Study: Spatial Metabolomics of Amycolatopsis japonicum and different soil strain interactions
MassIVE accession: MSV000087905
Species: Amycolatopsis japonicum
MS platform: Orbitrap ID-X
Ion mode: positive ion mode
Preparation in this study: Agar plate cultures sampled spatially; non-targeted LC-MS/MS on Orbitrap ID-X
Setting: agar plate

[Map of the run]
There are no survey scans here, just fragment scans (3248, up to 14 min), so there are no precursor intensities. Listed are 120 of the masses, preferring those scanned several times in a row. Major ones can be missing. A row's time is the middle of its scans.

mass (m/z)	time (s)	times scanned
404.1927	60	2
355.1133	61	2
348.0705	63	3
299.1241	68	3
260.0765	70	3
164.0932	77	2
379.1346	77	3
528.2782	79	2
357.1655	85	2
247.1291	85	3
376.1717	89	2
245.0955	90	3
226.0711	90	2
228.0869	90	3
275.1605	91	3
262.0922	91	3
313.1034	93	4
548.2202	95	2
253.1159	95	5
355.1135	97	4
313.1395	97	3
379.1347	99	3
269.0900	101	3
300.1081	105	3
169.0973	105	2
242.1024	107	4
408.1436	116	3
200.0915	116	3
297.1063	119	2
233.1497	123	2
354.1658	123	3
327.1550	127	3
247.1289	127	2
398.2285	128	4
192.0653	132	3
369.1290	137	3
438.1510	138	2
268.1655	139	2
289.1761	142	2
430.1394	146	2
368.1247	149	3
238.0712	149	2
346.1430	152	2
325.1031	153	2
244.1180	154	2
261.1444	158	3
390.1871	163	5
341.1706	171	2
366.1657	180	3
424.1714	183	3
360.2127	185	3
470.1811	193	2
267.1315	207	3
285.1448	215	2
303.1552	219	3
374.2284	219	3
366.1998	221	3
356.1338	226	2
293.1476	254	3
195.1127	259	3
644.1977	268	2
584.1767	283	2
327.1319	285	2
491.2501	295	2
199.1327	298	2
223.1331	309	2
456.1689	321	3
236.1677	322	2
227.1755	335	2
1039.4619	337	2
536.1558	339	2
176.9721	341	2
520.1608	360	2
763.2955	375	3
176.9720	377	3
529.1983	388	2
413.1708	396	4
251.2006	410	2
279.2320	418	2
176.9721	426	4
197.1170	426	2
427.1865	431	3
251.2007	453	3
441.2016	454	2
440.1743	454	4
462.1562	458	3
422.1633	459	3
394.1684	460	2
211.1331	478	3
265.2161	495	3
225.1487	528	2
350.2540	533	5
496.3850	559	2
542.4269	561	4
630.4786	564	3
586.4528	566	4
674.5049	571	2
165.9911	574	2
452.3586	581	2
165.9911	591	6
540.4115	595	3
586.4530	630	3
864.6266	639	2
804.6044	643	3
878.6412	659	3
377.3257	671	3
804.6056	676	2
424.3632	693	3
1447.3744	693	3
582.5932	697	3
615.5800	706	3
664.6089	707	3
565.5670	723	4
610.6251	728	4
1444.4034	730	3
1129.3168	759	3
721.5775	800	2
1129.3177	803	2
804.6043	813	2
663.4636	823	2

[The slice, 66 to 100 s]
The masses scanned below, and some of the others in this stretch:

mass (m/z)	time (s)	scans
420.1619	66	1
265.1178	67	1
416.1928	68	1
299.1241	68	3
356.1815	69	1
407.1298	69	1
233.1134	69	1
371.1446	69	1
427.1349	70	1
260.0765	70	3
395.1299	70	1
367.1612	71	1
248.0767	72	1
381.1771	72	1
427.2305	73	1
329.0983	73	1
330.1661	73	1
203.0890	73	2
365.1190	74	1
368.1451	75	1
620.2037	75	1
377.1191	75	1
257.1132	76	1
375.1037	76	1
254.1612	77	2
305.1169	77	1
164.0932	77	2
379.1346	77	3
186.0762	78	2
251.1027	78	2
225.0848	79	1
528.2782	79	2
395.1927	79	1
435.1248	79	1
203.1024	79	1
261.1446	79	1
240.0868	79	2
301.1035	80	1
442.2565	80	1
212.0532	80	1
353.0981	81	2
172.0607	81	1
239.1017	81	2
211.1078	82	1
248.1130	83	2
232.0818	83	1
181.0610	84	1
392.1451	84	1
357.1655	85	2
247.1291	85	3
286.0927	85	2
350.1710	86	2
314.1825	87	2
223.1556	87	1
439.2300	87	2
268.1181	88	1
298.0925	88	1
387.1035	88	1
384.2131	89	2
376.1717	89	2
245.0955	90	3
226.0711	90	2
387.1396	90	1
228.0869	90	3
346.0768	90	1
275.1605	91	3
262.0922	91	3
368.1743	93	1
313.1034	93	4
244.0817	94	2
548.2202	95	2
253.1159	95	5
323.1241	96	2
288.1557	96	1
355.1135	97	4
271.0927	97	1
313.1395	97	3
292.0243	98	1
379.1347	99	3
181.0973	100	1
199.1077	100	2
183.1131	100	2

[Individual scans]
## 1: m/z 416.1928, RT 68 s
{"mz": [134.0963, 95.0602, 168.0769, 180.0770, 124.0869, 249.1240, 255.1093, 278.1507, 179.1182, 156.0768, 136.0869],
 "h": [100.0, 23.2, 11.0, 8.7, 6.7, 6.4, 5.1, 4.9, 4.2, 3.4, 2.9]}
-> Tentative composition C20H26N5O5+.
Peak formulas, by exact mass: 255.1093 C10H15N4O4+; 249.1240 C13H17N2O3+; 180.0770 C8H10N3O2+; 179.1182 C10H15N2O+; 168.0769 C7H10N3O2+; 134.0963 C9H12N+; 124.0869 C6H10N3+; 95.0602 C5H7N2+

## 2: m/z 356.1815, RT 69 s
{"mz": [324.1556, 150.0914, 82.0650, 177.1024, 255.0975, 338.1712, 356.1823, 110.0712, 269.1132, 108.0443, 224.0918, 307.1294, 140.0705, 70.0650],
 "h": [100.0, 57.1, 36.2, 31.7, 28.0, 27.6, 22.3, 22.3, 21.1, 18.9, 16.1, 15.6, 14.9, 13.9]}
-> Ion formula C16H26N3O6+; adduct and structure open.
Peak formulas, by exact mass: 356.1823 C16H26N3O6+ precursor; 338.1712 C16H24N3O5+ (H2O lost); 324.1556 C15H22N3O5+ (CH4O lost); 307.1294 C15H19N2O5+; 269.1132 C12H17N2O5+ (C4H9NO lost); 255.0975 C11H15N2O5+; 224.0918 C11H14NO4+; 177.1024 C10H13N2O+; 150.0914 C9H12NO+; 140.0705 C7H10NO2+; 110.0712 C5H8N3+; 108.0443 C6H6NO+; 82.0650 C5H8N+; 70.0650 C4H8N+

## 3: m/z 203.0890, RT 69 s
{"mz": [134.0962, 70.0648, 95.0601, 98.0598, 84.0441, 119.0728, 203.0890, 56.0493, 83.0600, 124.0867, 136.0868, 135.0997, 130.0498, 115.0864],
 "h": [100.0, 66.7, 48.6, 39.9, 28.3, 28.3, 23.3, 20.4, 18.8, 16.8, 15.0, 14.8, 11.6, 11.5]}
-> Small ions: 136.0868 C7H10N3+, 130.0498 C5H8NO3+, 124.0867 C6H10N3+, 98.0598 C5H8NO+, 95.0601 C5H7N2+, 84.0441 C4H6NO+, 83.0600 C4H7N2+, 70.0648 C4H8N+, 56.0493 C3H6N+. No confident formula. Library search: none.

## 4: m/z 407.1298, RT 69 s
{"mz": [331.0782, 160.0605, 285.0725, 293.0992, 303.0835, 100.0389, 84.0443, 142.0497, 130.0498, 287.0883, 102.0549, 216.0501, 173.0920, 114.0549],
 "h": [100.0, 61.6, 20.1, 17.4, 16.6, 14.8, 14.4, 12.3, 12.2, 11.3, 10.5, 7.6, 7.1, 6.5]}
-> Small ions: 173.0920 C7H13N2O3+, 160.0605 C6H10NO4+, 142.0497 C6H8NO3+, 130.0498 C5H8NO3+, 114.0549 C5H8NO2+, 102.0549 C4H8NO2+, 100.0389 C4H6NO2+, 84.0443 C4H6NO+. Candidate ion formulas, none certain: C16H27N2O6S2+ 0.25. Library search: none.

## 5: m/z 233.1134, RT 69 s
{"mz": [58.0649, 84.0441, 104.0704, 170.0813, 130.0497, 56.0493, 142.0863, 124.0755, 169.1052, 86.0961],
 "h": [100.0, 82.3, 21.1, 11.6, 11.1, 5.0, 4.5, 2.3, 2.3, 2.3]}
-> Likely gamma-Glutamyl-2-aminobutyric acid, CCC(NC(=O)CCC(N)C(=O)O)C(=O)O (C9H16N2O5, [M+H]+).
Ranked candidates for C9H16N2O5 [M+H]+: gamma-Glutamyl-2-aminobutyric acid, CCC(NC(=O)CCC(N)C(=O)O)C(=O)O: 83%; other: 17%
Peak formulas, by exact mass: 170.0813 C8H12NO3+ (CH5NO2 lost); 142.0863 C7H12NO2+ (C2H5NO3 lost); 130.0497 C5H8NO3+; 104.0704 C4H10NO2+; 84.0441 C4H6NO+; 58.0649 C3H8N+; 56.0493 C3H6N+

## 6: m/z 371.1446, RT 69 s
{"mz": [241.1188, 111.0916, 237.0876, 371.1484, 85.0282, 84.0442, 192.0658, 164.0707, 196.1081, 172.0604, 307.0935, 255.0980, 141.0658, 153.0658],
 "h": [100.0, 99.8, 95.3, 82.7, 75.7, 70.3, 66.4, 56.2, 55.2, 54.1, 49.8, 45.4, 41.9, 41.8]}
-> Small ions: 172.0604 C7H10NO4+, 153.0658 C7H9N2O2+, 141.0658 C6H9N2O2+, 111.0916 C6H11N2+, 85.0282 C4H5O2+, 84.0442 C4H6NO+. No confident formula. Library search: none.

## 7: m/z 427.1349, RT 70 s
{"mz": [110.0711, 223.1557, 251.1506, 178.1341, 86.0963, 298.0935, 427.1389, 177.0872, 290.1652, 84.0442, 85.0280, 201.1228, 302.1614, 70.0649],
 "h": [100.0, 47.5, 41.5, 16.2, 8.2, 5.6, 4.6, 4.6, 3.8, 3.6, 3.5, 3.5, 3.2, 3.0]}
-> Small ions: 110.0711 C5H8N3+, 86.0963 C5H12N+. No confident formula. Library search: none.

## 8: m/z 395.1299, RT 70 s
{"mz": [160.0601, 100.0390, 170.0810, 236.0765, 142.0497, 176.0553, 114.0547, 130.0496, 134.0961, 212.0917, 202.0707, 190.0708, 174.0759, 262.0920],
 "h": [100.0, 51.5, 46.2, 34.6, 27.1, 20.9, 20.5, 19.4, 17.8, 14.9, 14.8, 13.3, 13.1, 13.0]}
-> Likely formula C14H22N2O11 ([M+H]+, ion C14H23N2O11+). Likely class: Carboxylic acids and derivatives.
Peak formulas, by exact mass: 262.0920 C10H16NO7+; 236.0765 C8H14NO7+; 212.0917 C10H14NO4+; 202.0707 C8H12NO5+; 190.0708 C7H12NO5+; 176.0553 C6H10NO5+; 174.0759 C7H12NO4+; 170.0810 C8H12NO3+; 160.0601 C6H10NO4+; 142.0497 C6H8NO3+; 134.0961 C9H12N+; 130.0496 C5H8NO3+; 114.0547 C5H8NO2+; 100.0390 C4H6NO2+

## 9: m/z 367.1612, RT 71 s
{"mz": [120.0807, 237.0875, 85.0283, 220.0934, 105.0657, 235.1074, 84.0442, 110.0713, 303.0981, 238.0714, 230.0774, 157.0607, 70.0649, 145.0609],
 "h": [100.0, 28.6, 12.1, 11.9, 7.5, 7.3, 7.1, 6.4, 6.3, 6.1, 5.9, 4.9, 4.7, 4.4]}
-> Tentative composition C16H23N4O6+.
Peak formulas, by exact mass: 303.0981 C15H15N2O5+; 238.0714 C11H12NO5+; 237.0875 C11H13N2O4+; 235.1074 C12H15N2O3+; 230.0774 C8H12N3O5+; 220.0934 C7H14N3O5+; 157.0607 C6H9N2O3+; 145.0609 C5H9N2O3+; 120.0807 C8H10N+; 110.0713 C5H8N3+; 105.0657 C3H9N2O2+; 85.0283 C4H5O2+; 84.0442 C4H6NO+; 70.0649 C4H8N+

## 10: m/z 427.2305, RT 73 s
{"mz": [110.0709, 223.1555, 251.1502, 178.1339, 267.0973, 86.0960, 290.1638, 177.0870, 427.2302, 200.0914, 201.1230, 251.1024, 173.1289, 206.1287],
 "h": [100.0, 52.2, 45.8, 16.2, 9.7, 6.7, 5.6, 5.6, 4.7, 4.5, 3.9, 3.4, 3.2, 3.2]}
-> Likely formula C18H30N6O6 ([M+H]+, ion C18H31N6O6+). Likely class: Polypeptides.
Peak formulas, by exact mass: 427.2302 C18H31N6O6+ precursor; 267.0973 C12H15N2O5+; 251.1502 C12H19N4O2+; 223.1555 C11H19N4O+; 200.0914 C9H14NO4+; 178.1339 C10H16N3+; 177.0870 C6H13N2O4+; 110.0709 C5H8N3+; 86.0960 C5H12N+

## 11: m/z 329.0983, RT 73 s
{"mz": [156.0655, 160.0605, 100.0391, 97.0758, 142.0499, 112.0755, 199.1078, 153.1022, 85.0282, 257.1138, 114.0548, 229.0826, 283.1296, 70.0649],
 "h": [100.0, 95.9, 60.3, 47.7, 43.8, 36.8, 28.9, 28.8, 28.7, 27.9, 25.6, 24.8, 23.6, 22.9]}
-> Tentative composition C13H17N2O8+.
Ranked candidates: O=C(O)CCC(C(=O)O)N(CCN(CC(=O)O)CC(=O)O)CC(=O)O as [M+H-2H2O]+: 26%; CC=C1NC(=O)COC(=O)CNC(=O)COC(=O)C(C)OC1=O as [M+H]+ (in silico): 4%; other: 70%
Peak formulas, by exact mass: 257.1138 C11H17N2O5+ (C2O3 lost); 229.0826 C9H13N2O5+; 199.1078 C9H15N2O3+; 160.0605 C6H10NO4+; 156.0655 C7H10NO3+; 153.1022 C8H13N2O+; 142.0499 C6H8NO3+; 114.0548 C5H8NO2+; 112.0755 C6H10NO+; 100.0391 C4H6NO2+; 97.0758 C5H9N2+; 85.0282 C4H5O2+; 70.0649 C4H8N+

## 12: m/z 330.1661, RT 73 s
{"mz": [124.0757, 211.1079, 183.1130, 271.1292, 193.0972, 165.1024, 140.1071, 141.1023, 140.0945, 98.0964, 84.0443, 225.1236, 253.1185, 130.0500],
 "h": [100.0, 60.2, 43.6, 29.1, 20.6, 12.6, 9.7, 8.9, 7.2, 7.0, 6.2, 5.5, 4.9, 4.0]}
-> Likely formula C14H23N3O6 ([M+H]+, ion C14H24N3O6+). Likely class: Carboxylic acids and derivatives.
Peak formulas, by exact mass: 271.1292 C12H19N2O5+ (C2H5NO lost); 253.1185 C12H17N2O4+ (C2H7NO2 lost); 225.1236 C11H17N2O3+; 211.1079 C10H15N2O3+; 193.0972 C10H13N2O2+; 183.1130 C9H15N2O2+; 165.1024 C9H13N2O+; 141.1023 C7H13N2O+; 140.1071 C8H14NO+; 130.0500 C5H8NO3+; 124.0757 C7H10NO+; 98.0964 C6H12N+; 84.0443 C4H6NO+

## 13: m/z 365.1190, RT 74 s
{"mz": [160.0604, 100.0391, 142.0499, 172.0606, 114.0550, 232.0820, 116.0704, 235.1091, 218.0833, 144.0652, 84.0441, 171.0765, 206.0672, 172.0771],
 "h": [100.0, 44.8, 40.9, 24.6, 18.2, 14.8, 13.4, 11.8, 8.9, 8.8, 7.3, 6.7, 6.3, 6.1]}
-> Likely formula C13H20N2O10 ([M+H]+, ion C13H21N2O10+). Likely class: Carboxylic acids and derivatives.
Peak formulas, by exact mass: 232.0820 C9H14NO6+; 172.0606 C7H10NO4+; 171.0765 C7H11N2O3+; 160.0604 C6H10NO4+; 144.0652 C6H10NO3+; 142.0499 C6H8NO3+; 116.0704 C5H10NO2+; 114.0550 C5H8NO2+; 100.0391 C4H6NO2+; 84.0441 C4H6NO+

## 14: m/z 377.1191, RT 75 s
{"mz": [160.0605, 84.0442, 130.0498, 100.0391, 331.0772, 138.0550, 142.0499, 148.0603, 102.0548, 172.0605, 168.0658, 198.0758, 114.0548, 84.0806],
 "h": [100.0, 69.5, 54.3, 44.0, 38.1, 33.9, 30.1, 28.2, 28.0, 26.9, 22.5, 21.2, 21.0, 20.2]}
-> Likely formula C14H20N2O10 ([M+H]+, ion C14H21N2O10+). Likely class: Carboxylic acids and derivatives.
Peak formulas, by exact mass: 331.0772 C12H15N2O9+ (C2H6O lost); 198.0758 C9H12NO4+; 172.0605 C7H10NO4+; 168.0658 C8H10NO3+; 160.0605 C6H10NO4+; 148.0603 C5H10NO4+; 142.0499 C6H8NO3+; 138.0550 C7H8NO2+; 130.0498 C5H8NO3+; 114.0548 C5H8NO2+; 102.0548 C4H8NO2+; 100.0391 C4H6NO2+; 84.0806 C5H10N+; 84.0442 C4H6NO+

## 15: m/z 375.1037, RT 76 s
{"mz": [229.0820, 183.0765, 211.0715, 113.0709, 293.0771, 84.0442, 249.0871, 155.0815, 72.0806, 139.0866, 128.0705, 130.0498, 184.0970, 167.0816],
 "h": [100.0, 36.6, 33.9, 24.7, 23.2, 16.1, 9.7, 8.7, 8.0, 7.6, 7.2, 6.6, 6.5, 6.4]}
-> Likely formula C14H18N2O10 ([M+H]+, ion C14H19N2O10+).
Peak formulas, by exact mass: 293.0771 C13H13N2O6+; 249.0871 C12H13N2O4+; 229.0820 C9H13N2O5+; 211.0715 C9H11N2O4+; 184.0970 C9H14NO3+; 183.0765 C8H11N2O3+; 167.0816 C8H11N2O2+; 155.0815 C7H11N2O2+; 139.0866 C7H11N2O+; 130.0498 C5H8NO3+; 128.0705 C6H10NO2+; 113.0709 C5H9N2O+; 84.0442 C4H6NO+; 72.0806 C4H10N+

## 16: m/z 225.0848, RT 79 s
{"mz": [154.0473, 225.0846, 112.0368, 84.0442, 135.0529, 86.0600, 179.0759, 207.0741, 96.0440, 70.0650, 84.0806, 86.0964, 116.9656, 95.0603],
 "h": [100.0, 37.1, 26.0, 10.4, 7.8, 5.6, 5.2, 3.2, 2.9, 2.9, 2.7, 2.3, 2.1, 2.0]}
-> Likely formula C8H14N2O4 ([M+Na]+, ion C8H14N2NaO4+).
Ranked candidates for C8H14N2O4 [M+Na]+: Hydroxyprolyl-Alanine, CC(NC(=O)C1CC(O)CN1)C(=O)O: 41%; 2-[[(2S)-2-acetamidopropanoyl]amino]propanoic acid, CC(=O)NC(C)C(=O)NC(C)C(=O)O: 4%; other: 55%
Peak formulas, by exact mass: 225.0846 C8H14N2NaO4+ precursor; 154.0473 C5H9NNaO3+ (C3H5NO lost); 135.0529 C5H8N2NaO+ (C3H6O3 lost); 112.0368 C3H7NNaO2+; 86.0600 C4H8NO+; 84.0442 C4H6NO+

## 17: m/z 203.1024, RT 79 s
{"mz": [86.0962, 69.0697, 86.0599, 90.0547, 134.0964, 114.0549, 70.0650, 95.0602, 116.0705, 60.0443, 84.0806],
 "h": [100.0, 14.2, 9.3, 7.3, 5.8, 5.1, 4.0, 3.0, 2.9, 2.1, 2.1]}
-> Elutes with scan 16, and together they fit one molecule, C8H14N2O4, as [M+Na]+ there and [M+H]+ here. Tentatively 2-[[(2S)-2-acetamidopropanoyl]amino]propanoic acid, CC(=O)NC(C)C(=O)NC(C)C(=O)O or a related isomer (C8H14N2O4, [M+H]+). Likely class: Carboxylic acids and derivatives.
Ranked candidates for C8H14N2O4 [M+H]+: 2-[[(2S)-2-acetamidopropanoyl]amino]propanoic acid, CC(=O)NC(C)C(=O)NC(C)C(=O)O: 38%; other: 62%
Peak formulas, by exact mass: 114.0549 C5H8NO2+ (C3H7NO2 lost); 90.0547 C3H8NO2+; 86.0962 C5H12N+; 86.0599 C4H8NO+; 69.0697 C5H9+

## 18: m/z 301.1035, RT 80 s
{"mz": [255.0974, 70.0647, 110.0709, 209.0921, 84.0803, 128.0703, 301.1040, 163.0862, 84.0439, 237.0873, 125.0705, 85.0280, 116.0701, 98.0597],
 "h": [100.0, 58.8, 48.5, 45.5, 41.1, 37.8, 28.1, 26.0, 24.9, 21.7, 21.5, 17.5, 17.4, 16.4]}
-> Ion formula C12H17N2O7+; adduct and structure open. Likely class: Carboxylic acids and derivatives.
Ranked candidates for C12H16N2O7 [M+H]+: O=C(O)CCC(NC(=O)C1=NC(C(=O)O)CCC1)C(=O)O (in silico): 19%; other: 81%
Peak formulas, by exact mass: 301.1040 C12H17N2O7+ precursor; 255.0974 C11H15N2O5+ (CH2O2 lost); 237.0873 C11H13N2O4+ (CH2O2 + H2O lost); 209.0921 C10H13N2O3+ (C2H4O4 lost); 163.0862 C9H11N2O+; 128.0703 C6H10NO2+; 125.0705 C6H9N2O+; 116.0701 C5H10NO2+; 98.0597 C5H8NO+; 85.0280 C4H5O2+; 84.0803 C5H10N+; 84.0439 C4H6NO+; 70.0647 C4H8N+

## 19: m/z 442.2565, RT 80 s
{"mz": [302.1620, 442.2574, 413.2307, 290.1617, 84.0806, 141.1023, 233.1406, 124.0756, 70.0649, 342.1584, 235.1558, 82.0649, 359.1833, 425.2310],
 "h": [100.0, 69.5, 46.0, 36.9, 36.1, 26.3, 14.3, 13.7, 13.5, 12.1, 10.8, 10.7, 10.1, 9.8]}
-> Likely formula C22H31N7O3 ([M+H]+, ion C22H32N7O3+).
Peak formulas, by exact mass: 442.2574 C22H32N7O3+ precursor; 359.1833 C17H23N6O3+ (C5H9N lost); 342.1584 C20H18N6+•; 302.1620 C17H22N2O3+•; 235.1558 C12H19N4O+; 233.1406 C14H19NO2+•; 141.1023 C7H13N2O+; 124.0756 C7H10NO+; 84.0806 C5H10N+; 82.0649 C5H8N+; 70.0649 C4H8N+

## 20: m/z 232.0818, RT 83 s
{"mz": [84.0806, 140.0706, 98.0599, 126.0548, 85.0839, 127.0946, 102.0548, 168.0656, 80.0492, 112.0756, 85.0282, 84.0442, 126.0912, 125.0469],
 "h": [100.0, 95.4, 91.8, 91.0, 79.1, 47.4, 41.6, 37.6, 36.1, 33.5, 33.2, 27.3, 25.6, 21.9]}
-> Likely formula C9H13NO6 ([M+H]+, ion C9H14NO6+). Likely class: Carboxylic acids and derivatives.
Peak formulas, by exact mass: 168.0656 C8H10NO3+ (CH2O2 + H2O lost); 140.0706 C7H10NO2+ (C2H4O4 lost); 126.0912 C7H12NO+; 126.0548 C6H8NO2+; 125.0469 C6H7NO2+•; 112.0756 C6H10NO+; 102.0548 C4H8NO2+; 98.0599 C5H8NO+; 85.0282 C4H5O2+; 84.0806 C5H10N+; 84.0442 C4H6NO+; 80.0492 C5H6N+

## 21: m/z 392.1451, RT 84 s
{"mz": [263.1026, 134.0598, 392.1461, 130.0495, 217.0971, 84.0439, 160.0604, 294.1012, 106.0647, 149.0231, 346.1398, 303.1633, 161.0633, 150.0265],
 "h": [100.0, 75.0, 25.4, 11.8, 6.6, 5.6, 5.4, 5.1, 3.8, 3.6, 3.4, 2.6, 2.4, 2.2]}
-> Formula only (level 4): C18H21N3O7, [M+H]+.
Peak formulas, by exact mass: 392.1461 C18H22N3O7+ precursor; 263.1026 C13H15N2O4+; 217.0971 C12H13N2O2+; 160.0604 C6H10NO4+; 134.0598 C8H8NO+; 130.0495 C5H8NO3+; 84.0439 C4H6NO+

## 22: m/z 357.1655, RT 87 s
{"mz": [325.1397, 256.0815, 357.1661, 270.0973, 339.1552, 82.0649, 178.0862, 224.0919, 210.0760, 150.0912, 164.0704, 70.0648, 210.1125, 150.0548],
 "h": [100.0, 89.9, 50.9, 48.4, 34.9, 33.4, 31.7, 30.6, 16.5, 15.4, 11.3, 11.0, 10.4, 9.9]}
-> Likely formula C16H24N2O7 ([M+H]+, ion C16H25N2O7+).
Peak formulas, by exact mass: 357.1661 C16H25N2O7+ precursor; 339.1552 C16H23N2O6+ (H2O lost); 325.1397 C15H21N2O6+ (CH4O lost); 270.0973 C12H16NO6+ (C4H9NO lost); 256.0815 C11H14NO6+; 224.0919 C11H14NO4+; 210.1125 C11H16NO3+; 210.0760 C10H12NO4+; 178.0862 C10H12NO2+; 164.0704 C9H10NO2+; 150.0912 C9H12NO+; 150.0548 C8H8NO2+; 82.0649 C5H8N+; 70.0648 C4H8N+

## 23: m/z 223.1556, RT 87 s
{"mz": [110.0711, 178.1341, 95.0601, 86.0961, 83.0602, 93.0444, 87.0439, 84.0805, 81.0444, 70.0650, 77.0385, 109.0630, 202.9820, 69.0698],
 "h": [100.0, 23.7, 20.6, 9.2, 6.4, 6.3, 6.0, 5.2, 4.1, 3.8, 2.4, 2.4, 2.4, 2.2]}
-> Ion formula C11H19N4O+; adduct and structure open. Likely class: Carboxylic acids and derivatives.
Peak formulas, by exact mass: 178.1341 C10H16N3+ (CH3NO lost); 110.0711 C5H8N3+; 95.0601 C5H7N2+; 93.0444 C5H5N2+; 86.0961 C5H12N+; 84.0805 C5H10N+; 83.0602 C4H7N2+; 81.0444 C4H5N2+

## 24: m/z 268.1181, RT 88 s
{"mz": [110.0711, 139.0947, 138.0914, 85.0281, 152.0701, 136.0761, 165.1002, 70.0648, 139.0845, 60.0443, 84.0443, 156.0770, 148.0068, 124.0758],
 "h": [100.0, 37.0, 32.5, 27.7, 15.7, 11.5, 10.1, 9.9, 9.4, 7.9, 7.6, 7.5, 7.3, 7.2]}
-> Losses from the precursor: C5H8O4 to 136.0761. Small ions: 152.0701 C8H10NO2+, 138.0914 C8H12NO+, 136.0761 C8H10NO+, 124.0758 C7H10NO+, 110.0711 C5H8N3+, 85.0281 C4H5O2+, 84.0443 C4H6NO+, 70.0648 C4H8N+, 60.0443 C2H6NO+. No confident formula. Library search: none.

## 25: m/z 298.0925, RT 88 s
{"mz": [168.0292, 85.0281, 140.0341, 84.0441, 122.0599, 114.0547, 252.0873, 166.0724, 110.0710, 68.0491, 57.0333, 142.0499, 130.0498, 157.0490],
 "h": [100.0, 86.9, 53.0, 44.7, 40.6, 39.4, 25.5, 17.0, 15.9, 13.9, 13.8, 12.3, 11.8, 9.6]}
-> Ion formula C13H16NO7+; adduct and structure open.
Peak formulas, by exact mass: 252.0873 C12H14NO5+ (CH2O2 lost); 168.0292 C7H6NO4+; 157.0490 C7H9O4+; 142.0499 C6H8NO3+; 140.0341 C6H6NO3+; 130.0498 C5H8NO3+; 122.0599 C7H8NO+; 114.0547 C5H8NO2+; 85.0281 C4H5O2+; 84.0441 C4H6NO+; 68.0491 C4H6N+; 57.0333 C3H5O+

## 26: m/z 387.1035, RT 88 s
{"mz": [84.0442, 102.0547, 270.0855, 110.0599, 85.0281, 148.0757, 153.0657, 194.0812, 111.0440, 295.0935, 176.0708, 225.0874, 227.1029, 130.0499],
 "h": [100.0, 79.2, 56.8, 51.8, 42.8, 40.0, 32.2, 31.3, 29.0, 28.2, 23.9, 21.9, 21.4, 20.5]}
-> Tentative composition C15H19N2O10+.
Ranked candidates for C15H18N2O10 [M+H]+: COc1cc(C(OC(=O)CCC(N)C(=O)O)C(=O)O)c([N+](=O)[O-])cc1OC: 16%; other: 84%
Peak formulas, by exact mass: 227.1029 C10H15N2O4+; 225.0874 C10H13N2O4+; 194.0812 C10H12NO3+; 176.0708 C10H10NO2+; 153.0657 C7H9N2O2+; 148.0757 C9H10NO+; 130.0499 C5H8NO3+; 111.0440 C6H7O2+; 110.0599 C6H8NO+; 102.0547 C4H8NO2+; 85.0281 C4H5O2+; 84.0442 C4H6NO+

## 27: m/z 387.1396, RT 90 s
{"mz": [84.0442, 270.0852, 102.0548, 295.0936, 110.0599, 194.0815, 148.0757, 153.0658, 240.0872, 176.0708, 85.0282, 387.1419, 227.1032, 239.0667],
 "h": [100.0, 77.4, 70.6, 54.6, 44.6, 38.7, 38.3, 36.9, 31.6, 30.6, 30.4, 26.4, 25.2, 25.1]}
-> Small ions: 153.0658 C7H9N2O2+, 110.0599 C6H8NO+, 102.0548 C4H8NO2+, 85.0282 C4H5O2+, 84.0442 C4H6NO+. No confident formula. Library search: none.

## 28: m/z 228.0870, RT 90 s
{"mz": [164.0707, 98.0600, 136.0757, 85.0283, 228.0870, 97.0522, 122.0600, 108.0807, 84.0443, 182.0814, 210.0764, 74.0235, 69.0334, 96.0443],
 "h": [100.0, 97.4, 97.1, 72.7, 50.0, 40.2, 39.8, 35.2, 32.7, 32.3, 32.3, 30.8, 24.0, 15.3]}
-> Ion formula C10H14NO5+; adduct and structure open. Likely class: Carboxylic acids and derivatives.
Peak formulas, by exact mass: 228.0870 C10H14NO5+ precursor; 210.0764 C10H12NO4+ (H2O lost); 182.0814 C9H12NO3+ (CH2O2 lost); 164.0707 C9H10NO2+ (CH2O2 + H2O lost); 136.0757 C8H10NO+ (C2H4O4 lost); 122.0600 C7H8NO+; 108.0807 C7H10N+; 98.0600 C5H8NO+; 96.0443 C5H6NO+; 85.0283 C4H5O2+; 84.0443 C4H6NO+; 74.0235 C2H4NO2+; 69.0334 C4H5O+

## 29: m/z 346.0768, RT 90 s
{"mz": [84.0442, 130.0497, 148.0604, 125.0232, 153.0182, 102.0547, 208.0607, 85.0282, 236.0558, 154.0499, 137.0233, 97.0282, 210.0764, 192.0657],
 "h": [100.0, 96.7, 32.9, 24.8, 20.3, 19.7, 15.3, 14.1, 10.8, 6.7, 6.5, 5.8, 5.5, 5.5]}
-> Tentative composition C13H16NO10+. Likely class: Carboxylic acids and derivatives.
Peak formulas, by exact mass: 236.0558 C11H10NO5+; 210.0764 C10H12NO4+; 208.0607 C10H10NO4+; 192.0657 C10H10NO3+; 154.0499 C7H8NO3+; 153.0182 C7H5O4+; 148.0604 C5H10NO4+; 137.0233 C7H5O3+; 130.0497 C5H8NO3+; 125.0232 C6H5O3+; 102.0547 C4H8NO2+; 97.0282 C5H5O2+; 85.0282 C4H5O2+; 84.0442 C4H6NO+

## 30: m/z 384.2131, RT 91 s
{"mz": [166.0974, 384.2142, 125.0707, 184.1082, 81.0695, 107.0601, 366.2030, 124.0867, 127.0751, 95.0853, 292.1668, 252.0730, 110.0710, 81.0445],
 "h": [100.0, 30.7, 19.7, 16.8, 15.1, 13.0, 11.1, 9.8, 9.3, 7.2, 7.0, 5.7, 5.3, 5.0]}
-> Likely formula C18H29N3O6 ([M+H]+, ion C18H30N3O6+).
Peak formulas, by exact mass: 384.2142 C18H30N3O6+ precursor; 366.2030 C18H28N3O5+ (H2O lost); 184.1082 C8H14N3O2+; 166.0974 C8H12N3O+; 127.0751 C7H11O2+; 125.0707 C6H9N2O+; 124.0867 C6H10N3+; 110.0710 C5H8N3+; 107.0601 C6H7N2+; 95.0853 C7H11+; 81.0695 C6H9+; 81.0445 C4H5N2+

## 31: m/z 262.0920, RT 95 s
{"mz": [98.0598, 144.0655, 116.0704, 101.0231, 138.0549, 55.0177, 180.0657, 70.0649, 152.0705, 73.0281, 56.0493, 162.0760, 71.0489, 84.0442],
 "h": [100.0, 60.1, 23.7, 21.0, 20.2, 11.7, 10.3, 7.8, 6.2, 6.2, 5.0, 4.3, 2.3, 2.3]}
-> Ion formula C10H16NO7+; adduct and structure open. Likely class: Carboxylic acids and derivatives.
Peak formulas, by exact mass: 180.0657 C9H10NO3+; 162.0760 C6H12NO4+; 152.0705 C8H10NO2+; 144.0655 C6H10NO3+; 138.0549 C7H8NO2+; 116.0704 C5H10NO2+; 101.0231 C4H5O3+; 98.0598 C5H8NO+; 73.0281 C3H5O2+; 70.0649 C4H8N+; 56.0493 C3H6N+; 55.0177 C3H3O+

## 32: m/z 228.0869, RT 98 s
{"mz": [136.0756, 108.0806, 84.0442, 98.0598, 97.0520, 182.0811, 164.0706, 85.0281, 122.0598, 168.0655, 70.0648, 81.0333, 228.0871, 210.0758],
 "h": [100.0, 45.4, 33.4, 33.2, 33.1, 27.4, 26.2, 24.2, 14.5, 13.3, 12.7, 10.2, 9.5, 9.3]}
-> Ion formula C10H14NO5+; adduct and structure open. Likely class: Carboxylic acids and derivatives.
Peak formulas, by exact mass: 228.0871 C10H14NO5+ precursor; 210.0758 C10H12NO4+ (H2O lost); 182.0811 C9H12NO3+ (CH2O2 lost); 168.0655 C8H10NO3+ (C2H4O2 lost); 164.0706 C9H10NO2+ (CH2O2 + H2O lost); 136.0756 C8H10NO+ (C2H4O4 lost); 122.0598 C7H8NO+; 108.0806 C7H10N+; 98.0598 C5H8NO+; 85.0281 C4H5O2+; 84.0442 C4H6NO+; 81.0333 C5H5O+; 70.0648 C4H8N+

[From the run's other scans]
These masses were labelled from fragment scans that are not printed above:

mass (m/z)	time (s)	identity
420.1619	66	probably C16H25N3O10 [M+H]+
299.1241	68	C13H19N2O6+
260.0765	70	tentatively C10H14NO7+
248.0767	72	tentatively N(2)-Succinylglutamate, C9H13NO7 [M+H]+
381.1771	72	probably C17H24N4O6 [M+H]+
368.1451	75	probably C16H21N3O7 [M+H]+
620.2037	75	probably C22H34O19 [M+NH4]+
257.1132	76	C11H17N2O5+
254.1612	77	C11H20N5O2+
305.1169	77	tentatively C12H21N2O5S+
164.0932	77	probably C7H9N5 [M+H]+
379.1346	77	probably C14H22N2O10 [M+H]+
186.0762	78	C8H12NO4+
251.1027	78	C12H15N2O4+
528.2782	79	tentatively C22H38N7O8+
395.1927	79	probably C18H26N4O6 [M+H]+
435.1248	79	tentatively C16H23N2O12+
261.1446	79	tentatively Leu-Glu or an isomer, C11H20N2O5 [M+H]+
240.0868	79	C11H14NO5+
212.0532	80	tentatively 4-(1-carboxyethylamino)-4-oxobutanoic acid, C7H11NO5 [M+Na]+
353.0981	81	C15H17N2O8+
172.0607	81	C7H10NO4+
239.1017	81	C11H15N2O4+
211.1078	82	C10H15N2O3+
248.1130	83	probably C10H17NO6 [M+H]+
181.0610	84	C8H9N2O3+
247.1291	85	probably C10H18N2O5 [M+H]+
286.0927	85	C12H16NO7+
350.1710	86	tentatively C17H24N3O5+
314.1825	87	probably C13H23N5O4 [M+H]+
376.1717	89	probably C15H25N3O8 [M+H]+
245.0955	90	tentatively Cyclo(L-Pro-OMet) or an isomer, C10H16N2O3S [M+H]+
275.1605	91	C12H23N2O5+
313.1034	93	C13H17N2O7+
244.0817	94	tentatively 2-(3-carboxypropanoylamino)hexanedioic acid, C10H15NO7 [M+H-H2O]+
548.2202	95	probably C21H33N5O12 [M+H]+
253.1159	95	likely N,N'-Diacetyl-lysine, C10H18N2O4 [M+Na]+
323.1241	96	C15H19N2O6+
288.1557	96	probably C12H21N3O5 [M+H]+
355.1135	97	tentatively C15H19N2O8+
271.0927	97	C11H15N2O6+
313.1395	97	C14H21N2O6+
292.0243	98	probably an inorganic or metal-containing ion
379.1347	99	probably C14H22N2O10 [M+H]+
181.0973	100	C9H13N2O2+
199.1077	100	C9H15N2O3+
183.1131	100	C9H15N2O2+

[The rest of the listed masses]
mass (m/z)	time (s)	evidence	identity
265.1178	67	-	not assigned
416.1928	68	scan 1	tentatively C20H26N5O5+
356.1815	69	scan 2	C16H26N3O6+
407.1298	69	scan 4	not assigned
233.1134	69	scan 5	likely gamma-Glutamyl-2-aminobutyric acid, C9H16N2O5 [M+H]+
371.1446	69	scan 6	not assigned
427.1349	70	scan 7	not assigned
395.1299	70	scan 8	probably C14H22N2O11 [M+H]+
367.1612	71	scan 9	tentatively C16H23N4O6+
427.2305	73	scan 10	probably C18H30N6O6 [M+H]+
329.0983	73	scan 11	tentatively C13H17N2O8+
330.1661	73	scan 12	probably C14H23N3O6 [M+H]+
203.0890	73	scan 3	not assigned
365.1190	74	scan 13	probably C13H20N2O10 [M+H]+
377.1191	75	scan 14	probably C14H20N2O10 [M+H]+
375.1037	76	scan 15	probably C14H18N2O10 [M+H]+
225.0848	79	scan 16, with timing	probably [M+Na]+ of the molecule that gives 203.1024 (C8H14N2O4)
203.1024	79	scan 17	tentatively 2-[[(2S)-2-acetamidopropanoyl]amino]propanoic acid or an isomer, C8H14N2O4 [M+H]+
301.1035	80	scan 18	C12H17N2O7+
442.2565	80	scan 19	probably C22H31N7O3 [M+H]+
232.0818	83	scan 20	probably C9H13NO6 [M+H]+
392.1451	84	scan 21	probably C18H21N3O7 [M+H]+
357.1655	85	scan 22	probably C16H24N2O7 [M+H]+
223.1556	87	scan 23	C11H19N4O+
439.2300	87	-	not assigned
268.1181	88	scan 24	not assigned
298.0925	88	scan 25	C13H16NO7+
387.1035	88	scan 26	tentatively C15H19N2O10+
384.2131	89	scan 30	probably C18H29N3O6 [M+H]+
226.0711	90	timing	probably [M+H-2H2O]+ of the molecule that gives 244.0817 (tentatively 2-(3-carboxypropanoylamino)hexanedioic acid)
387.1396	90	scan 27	not assigned
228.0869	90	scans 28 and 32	C10H14NO5+
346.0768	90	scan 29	tentatively C13H16NO10+
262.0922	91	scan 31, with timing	probably [M+H]+ of the molecule that gives 244.0817 (tentatively 2-(3-carboxypropanoylamino)hexanedioic acid)
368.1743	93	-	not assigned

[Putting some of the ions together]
- At 79 s, 2 masses probably come from one molecule, tentatively 2-[[(2S)-2-acetamidopropanoyl]amino]propanoic acid or an isomer (C8H14N2O4): 203.1024 [M+H]+ and 225.0848 [M+Na]+.
- At 94 s, 3 masses probably come from one molecule, tentatively 2-(3-carboxypropanoylamino)hexanedioic acid (C10H15NO7): 244.0817 [M+H-H2O]+, 262.0922 [M+H]+ and 226.0711 [M+H-2H2O]+.